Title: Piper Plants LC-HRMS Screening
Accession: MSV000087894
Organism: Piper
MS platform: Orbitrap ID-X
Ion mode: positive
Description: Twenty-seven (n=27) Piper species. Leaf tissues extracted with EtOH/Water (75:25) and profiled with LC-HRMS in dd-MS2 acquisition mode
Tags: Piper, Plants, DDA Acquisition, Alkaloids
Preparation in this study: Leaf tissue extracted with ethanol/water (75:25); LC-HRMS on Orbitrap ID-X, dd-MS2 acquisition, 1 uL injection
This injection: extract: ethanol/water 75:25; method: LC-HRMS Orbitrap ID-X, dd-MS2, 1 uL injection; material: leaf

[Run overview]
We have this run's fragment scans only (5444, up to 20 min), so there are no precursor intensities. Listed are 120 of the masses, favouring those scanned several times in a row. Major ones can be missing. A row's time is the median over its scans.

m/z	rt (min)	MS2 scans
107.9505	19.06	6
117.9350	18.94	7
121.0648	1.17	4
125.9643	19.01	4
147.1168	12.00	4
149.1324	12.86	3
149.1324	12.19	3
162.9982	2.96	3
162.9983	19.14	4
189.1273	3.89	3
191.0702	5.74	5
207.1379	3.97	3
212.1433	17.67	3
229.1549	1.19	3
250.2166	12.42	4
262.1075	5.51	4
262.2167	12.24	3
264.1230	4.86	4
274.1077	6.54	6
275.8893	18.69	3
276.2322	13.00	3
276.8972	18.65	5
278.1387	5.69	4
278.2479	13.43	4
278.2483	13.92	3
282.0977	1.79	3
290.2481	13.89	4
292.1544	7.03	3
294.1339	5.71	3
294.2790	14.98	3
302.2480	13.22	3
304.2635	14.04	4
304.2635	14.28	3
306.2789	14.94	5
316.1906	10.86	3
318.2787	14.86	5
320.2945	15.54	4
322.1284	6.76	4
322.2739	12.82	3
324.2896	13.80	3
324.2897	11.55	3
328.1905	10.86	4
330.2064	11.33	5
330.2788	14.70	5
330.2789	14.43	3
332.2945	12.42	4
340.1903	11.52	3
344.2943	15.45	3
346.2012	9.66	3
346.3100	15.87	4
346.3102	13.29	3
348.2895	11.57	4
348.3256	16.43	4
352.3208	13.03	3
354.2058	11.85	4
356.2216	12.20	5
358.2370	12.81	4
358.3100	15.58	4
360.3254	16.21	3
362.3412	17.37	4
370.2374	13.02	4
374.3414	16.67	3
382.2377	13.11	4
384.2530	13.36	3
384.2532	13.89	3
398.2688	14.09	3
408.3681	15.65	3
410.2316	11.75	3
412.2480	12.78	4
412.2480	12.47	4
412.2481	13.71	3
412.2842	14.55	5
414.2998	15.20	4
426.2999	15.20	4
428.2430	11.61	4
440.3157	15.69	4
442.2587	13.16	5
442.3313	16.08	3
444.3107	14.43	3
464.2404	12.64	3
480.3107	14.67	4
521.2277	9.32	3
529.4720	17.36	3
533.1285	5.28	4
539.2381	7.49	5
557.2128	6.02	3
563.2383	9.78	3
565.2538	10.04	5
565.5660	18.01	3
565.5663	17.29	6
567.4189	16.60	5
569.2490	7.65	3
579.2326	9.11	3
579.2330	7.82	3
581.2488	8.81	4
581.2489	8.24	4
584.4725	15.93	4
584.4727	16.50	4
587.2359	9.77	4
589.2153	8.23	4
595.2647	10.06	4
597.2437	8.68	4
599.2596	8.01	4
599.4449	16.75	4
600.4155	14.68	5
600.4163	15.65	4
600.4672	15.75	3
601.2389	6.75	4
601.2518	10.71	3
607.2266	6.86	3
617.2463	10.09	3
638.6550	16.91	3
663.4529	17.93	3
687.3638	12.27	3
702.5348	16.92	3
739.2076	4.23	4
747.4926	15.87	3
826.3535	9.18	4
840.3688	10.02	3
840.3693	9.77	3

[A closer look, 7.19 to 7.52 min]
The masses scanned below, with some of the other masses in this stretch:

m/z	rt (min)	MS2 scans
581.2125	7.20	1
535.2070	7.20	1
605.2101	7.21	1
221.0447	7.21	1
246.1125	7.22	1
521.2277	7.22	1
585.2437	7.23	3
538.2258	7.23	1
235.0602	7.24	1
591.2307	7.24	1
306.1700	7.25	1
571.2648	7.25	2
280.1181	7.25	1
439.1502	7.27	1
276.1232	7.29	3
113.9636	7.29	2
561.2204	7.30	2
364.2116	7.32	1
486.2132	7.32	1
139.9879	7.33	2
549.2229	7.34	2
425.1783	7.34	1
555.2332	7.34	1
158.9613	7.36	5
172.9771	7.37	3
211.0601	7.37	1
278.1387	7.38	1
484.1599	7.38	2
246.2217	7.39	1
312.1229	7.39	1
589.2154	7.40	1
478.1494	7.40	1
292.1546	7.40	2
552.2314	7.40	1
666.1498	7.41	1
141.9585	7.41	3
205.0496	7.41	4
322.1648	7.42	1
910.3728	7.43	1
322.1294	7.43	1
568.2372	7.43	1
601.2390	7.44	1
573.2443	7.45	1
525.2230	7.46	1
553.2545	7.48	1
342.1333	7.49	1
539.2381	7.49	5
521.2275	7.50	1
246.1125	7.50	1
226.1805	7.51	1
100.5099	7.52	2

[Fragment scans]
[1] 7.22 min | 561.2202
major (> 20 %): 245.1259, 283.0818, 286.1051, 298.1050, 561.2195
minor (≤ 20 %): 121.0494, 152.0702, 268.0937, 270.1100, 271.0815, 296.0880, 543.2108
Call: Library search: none. Ranked ion formulas (unconfirmed): C29H34N2NaO8+, score 0.58. If right, neutral C29H34N2O8, [M+Na]+. If C29H34N2NaO8+: assigned ions: 298.1050 C15H17NNaO4+, 286.1051 C14H17NNaO4+, 283.0818 C13H15O7+.

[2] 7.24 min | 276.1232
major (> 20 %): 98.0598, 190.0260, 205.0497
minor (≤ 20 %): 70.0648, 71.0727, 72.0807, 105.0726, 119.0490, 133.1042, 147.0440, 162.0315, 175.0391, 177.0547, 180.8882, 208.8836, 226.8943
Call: Assigned ions: 205.0497 C11H9O4+, 98.0598 C5H8NO+. The ion is C15H18NO4+.

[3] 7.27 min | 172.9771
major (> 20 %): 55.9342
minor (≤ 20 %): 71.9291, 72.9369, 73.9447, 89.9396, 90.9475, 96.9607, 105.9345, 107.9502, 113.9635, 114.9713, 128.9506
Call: Reads as inorganic or metal-containing ion.

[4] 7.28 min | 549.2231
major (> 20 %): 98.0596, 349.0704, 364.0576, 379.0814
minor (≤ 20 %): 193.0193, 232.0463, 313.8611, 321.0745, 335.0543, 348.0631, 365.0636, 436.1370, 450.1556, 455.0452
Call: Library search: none. Ranked ion formulas (unconfirmed): C30H33N2O8+, score 0.35. Fragments with one fitting formula: 98.0596 C5H8NO+.

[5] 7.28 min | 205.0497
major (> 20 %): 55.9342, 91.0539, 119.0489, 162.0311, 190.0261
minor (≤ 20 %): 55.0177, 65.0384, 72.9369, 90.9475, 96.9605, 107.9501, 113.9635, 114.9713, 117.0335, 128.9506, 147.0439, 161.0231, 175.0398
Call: Best ion formula, uncertain: C11H9O4+. Possibly formed in the source.

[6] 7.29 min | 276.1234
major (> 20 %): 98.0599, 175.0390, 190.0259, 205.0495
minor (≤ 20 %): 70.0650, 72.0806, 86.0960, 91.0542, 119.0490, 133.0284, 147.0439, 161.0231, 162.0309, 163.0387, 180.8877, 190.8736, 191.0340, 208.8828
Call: C15H18NO4+; most likely C15H17NO4 as [M+H]+. No structure assigned.
Candidates for C15H17NO4 [M+H]+, with the chance of each: COc1cc2c(cc1C=CC(=O)N1CCCC1)OCO2 0.49; COc1cc(C=CC(=O)N2CCCC2)cc2c1OCO2 0.05; none of these 0.46

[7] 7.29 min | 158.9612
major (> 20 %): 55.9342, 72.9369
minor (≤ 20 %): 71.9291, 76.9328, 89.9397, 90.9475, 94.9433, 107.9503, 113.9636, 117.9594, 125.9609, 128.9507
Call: Reads as inorganic or metal-containing ion.

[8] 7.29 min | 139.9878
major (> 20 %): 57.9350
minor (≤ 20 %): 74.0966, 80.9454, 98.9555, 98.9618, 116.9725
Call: Reads as inorganic or metal-containing ion.

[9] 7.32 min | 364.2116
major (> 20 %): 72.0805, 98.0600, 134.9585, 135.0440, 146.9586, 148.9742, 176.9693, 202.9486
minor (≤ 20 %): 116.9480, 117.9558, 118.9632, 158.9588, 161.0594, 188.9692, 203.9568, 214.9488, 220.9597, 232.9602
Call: Assigned product ions: 161.0594 C10H9O2+, 135.0440 C8H7O2+, 98.0600 C5H8NO+, 72.0805 C4H10N+. C20H30NO5+; most likely C20H29NO5 as [M+H]+. No structure assigned. Some main peaks are unassigned, so the spectrum may be mixed.

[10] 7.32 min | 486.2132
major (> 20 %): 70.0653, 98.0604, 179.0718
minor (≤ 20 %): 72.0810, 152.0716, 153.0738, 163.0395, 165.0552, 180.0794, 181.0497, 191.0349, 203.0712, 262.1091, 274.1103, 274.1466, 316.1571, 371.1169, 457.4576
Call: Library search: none. No formula scored well. Fragments with one fitting formula: 98.0604 C5H8NO+, 72.0810 C4H10N+, 70.0653 C4H8N+. Often a marker: 70.0653 (proline immonium); isomers are possible.

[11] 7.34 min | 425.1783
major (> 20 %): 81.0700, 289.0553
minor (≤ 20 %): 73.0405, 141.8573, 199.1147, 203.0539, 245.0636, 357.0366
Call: Fragments: 289.0553 C11H13O9+, 245.0636 C8H14NaO7+, 203.0539 C8H11O6+, 81.0700 C6H9+. C19H30NaO9+; most likely C19H30O9 as [M+Na]+. No structure assigned.
Candidates for C19H30O9 [M+Na]+, with the chance of each: C=CC(C)(CCC=C(C)C)OC1OC(COC(=O)CC(=O)O)C(O)C(O)C1O 0.22; CC(C)=CCCC(C)=CCOC1OC(COC(=O)CC(=O)O)C(O)C(O)C1O 0.08; none of these 0.70

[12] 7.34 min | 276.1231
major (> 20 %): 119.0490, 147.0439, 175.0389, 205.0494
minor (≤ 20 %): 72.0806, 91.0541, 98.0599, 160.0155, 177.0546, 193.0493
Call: Fragments: 205.0494 C11H9O4+, 175.0389 C10H7O3+, 147.0439 C9H7O2+, 119.0490 C8H7O+, 91.0541 C7H7+, 72.0806 C4H10N+. The ion is C15H18NO4+. Class: Benzodioxoles.

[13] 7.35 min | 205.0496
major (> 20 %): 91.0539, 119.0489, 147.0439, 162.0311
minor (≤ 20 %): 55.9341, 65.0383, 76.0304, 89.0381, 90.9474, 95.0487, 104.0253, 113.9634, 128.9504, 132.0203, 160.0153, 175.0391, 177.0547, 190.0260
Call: Fragments: 147.0439 C9H7O2+, 119.0489 C8H7O+, 91.0539 C7H7+. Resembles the [M+H-H2O]+ spectrum of Sinapic acid (COc1cc(C=CC(=O)O)cc(OC)c1O, m/z 207.0652); the precursor differs by -H2. Ion formula C11H9O4+. Treat the relationship as a lead only.

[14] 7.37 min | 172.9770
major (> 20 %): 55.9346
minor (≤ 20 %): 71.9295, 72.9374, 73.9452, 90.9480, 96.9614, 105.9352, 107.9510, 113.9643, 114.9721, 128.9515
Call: Reads as inorganic or metal-containing ion.

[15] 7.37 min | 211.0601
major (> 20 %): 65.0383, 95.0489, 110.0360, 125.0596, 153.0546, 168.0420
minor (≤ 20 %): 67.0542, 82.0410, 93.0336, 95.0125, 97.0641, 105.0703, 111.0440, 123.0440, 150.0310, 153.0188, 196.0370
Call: Fragment formulas: 153.0546 C8H9O3+, 125.0596 C7H9O2+, 95.0489 C6H7O+, 65.0383 C5H5+. C10H11O5+; most likely C10H10O5 as [M+H]+. No structure assigned. Class: Benzodioxoles.
Candidates for C10H10O5 [M+H]+, with the chance of each: 4,7-dimethoxy-1,3-benzodioxole-5-carbaldehyde, COc1cc(C=O)c(OC)c2c1OCO2 0.21; 4,6-dimethoxy-1,3-benzodioxole-5-carbaldehyde, COc1cc2c(c(OC)c1C=O)OCO2 0.08; 5,6-dimethoxy-1,3-benzodioxole-4-carbaldehyde, COc1cc2c(c(C=O)c1OC)OCO2 0.03; none of these 0.68

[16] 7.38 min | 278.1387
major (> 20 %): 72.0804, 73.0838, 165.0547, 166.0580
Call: Peaks explained: 165.0547 C9H9O3+, 72.0804 C4H10N+. The ion is C15H20NO4+.

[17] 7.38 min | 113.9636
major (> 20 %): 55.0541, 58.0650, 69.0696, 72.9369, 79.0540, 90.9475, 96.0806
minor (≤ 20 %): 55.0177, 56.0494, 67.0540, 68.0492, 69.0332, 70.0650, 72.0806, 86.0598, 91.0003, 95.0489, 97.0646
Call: Likely iron adduct ion: FeC2H4NO+. This scan alone may not settle the call.

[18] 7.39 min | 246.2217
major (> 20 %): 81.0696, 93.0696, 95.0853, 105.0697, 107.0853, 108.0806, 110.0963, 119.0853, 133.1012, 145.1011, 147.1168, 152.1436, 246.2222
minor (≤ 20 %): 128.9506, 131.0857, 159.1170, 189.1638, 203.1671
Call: Fragment formulas: 147.1168 C11H15+, 145.1011 C11H13+, 110.0963 C7H12N+, 108.0806 C7H10N+, 105.0697 C8H9+, 81.0696 C6H9+. The ion is C17H28N+.

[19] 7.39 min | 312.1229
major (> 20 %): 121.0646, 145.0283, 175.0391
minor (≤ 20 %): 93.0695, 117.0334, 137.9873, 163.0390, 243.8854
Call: Peaks explained: 175.0391 C10H7O3+, 121.0646 C8H9O+. The ion is C18H18NO4+. Class: Cinnamic acids and derivatives.

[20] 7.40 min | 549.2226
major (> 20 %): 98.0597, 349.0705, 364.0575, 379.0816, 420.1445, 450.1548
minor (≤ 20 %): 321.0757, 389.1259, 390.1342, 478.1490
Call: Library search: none. Ranked ion formulas (unconfirmed): C30H33N2O8+, score 0.32. Fragments with one fitting formula: 98.0597 C5H8NO+.

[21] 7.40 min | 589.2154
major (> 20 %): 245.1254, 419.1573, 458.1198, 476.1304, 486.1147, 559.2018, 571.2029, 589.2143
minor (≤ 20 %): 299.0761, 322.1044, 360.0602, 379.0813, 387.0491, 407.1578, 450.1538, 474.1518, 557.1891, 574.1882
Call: The ion is best explained as C30H34N2NaO9+.

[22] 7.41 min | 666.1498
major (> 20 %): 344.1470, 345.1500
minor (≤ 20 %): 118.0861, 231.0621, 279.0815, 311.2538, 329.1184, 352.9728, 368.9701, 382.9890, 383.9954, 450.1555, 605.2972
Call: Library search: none. No formula scored well. Fragments with one fitting formula: 118.0861 C5H12NO2+.

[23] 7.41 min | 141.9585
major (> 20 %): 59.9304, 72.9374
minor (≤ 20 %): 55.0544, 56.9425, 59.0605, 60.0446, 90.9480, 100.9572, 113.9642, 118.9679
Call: Reads as inorganic or metal-containing ion.

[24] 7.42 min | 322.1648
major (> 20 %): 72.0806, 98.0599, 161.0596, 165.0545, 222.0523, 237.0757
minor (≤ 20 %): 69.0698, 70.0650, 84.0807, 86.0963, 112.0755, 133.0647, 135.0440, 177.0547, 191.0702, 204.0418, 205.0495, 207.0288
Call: Assigned product ions: 237.0757 C12H13O5+, 165.0545 C9H9O3+, 72.0806 C4H10N+. C17H24NO5+; most likely C17H23NO5 as [M+H]+. No structure assigned.

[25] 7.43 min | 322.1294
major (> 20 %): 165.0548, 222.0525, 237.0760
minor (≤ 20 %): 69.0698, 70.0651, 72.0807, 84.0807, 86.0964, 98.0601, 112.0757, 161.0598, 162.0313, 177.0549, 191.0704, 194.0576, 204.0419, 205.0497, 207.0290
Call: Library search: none. Ranked ion formulas (unconfirmed): C16H20NO6+, score 0.49. Fragments with one fitting formula: 112.0757 C6H10NO+, 98.0601 C5H8NO+, 86.0964 C5H12N+, 72.0807 C4H10N+, 69.0698 C5H9+.

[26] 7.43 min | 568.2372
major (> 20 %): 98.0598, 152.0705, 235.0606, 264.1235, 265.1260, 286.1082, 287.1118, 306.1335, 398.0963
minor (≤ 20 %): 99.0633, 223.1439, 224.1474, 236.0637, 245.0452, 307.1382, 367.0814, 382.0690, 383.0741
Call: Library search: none. No formula scored well. Fragments with one fitting formula: 152.0705 C8H10NO2+, 98.0598 C5H8NO+.

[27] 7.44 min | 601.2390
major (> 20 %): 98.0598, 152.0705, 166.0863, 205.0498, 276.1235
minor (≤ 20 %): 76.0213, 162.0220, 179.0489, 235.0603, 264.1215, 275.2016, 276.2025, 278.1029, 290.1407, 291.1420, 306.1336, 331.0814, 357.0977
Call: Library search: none. No formula scored well. Fragments with one fitting formula: 166.0863 C9H12NO2+, 152.0705 C8H10NO2+, 98.0598 C5H8NO+.

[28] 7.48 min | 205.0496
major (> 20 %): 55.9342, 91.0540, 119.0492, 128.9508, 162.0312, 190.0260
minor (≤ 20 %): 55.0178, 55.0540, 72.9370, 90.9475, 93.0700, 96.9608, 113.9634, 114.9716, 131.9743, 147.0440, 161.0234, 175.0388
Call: Fragment formulas: 175.0388 C10H7O3+, 161.0234 C9H5O3+, 147.0440 C9H7O2+, 119.0492 C8H7O+, 91.0540 C7H7+, 55.0178 C3H3O+. Best ion formula, uncertain: C11H9O4+. Possibly formed in the source.

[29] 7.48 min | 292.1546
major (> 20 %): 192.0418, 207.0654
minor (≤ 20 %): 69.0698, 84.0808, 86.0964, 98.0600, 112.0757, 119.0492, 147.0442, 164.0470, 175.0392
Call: Assigned product ions: 207.0654 C11H11O4+, 175.0392 C10H7O3+, 112.0757 C6H10NO+, 86.0964 C5H12N+, 84.0808 C5H10N+, 69.0698 C5H9+. The ion is C16H22NO4+. Class: Cinnamic acids and derivatives.

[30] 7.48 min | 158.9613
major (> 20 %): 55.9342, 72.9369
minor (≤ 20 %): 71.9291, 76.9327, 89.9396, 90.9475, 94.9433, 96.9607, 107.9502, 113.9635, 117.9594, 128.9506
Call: Reads as salt cluster ion.

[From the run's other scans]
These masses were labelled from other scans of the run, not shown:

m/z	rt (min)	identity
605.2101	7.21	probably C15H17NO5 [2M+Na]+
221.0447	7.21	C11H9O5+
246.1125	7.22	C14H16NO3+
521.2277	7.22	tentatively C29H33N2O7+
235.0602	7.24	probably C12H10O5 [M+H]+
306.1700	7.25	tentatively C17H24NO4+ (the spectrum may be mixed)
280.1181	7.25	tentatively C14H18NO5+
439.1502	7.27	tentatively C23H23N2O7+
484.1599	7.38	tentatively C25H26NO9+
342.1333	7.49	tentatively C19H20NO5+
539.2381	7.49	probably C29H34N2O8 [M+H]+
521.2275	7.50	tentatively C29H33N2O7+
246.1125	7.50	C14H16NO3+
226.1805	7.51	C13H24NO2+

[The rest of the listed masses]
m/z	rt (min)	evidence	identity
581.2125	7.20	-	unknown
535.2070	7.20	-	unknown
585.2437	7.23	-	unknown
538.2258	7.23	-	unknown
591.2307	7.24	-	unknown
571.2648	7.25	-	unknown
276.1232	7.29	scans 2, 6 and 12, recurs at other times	probably C15H17NO4 [M+H]+ (perhaps background, or a peak's tail)
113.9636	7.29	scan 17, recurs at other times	probably an iron adduct ion (perhaps background, or a peak's tail)
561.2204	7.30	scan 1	unknown
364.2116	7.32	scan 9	probably C20H29NO5 [M+H]+ (the spectrum may be mixed)
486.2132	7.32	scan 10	unknown
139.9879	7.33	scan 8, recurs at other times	probably an inorganic or metal-containing ion (perhaps background, or a peak's tail)
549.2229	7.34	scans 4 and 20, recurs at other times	unknown (perhaps background, or a peak's tail)
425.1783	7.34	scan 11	probably C19H30O9 [M+Na]+
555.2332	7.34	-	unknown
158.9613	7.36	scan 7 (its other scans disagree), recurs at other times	probably an inorganic or metal-containing ion (perhaps background, or a peak's tail)
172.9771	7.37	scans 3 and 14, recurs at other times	probably an inorganic or metal-containing ion (perhaps background, or a peak's tail)
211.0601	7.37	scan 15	probably C10H10O5 [M+H]+
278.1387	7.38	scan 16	C15H20NO4+
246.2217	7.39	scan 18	C17H28N+
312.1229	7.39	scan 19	C18H18NO4+
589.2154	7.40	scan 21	C30H34N2NaO9+
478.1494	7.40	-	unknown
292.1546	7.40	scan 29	C16H22NO4+
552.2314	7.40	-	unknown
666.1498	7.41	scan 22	unknown
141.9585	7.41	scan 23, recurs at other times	probably an inorganic or metal-containing ion (perhaps background, or a peak's tail)
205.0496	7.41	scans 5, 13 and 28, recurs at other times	tentatively C11H9O4+ (perhaps background, or a peak's tail)
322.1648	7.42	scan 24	probably C17H23NO5 [M+H]+
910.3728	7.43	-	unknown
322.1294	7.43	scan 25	unknown
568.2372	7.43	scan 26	unknown
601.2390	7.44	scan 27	unknown
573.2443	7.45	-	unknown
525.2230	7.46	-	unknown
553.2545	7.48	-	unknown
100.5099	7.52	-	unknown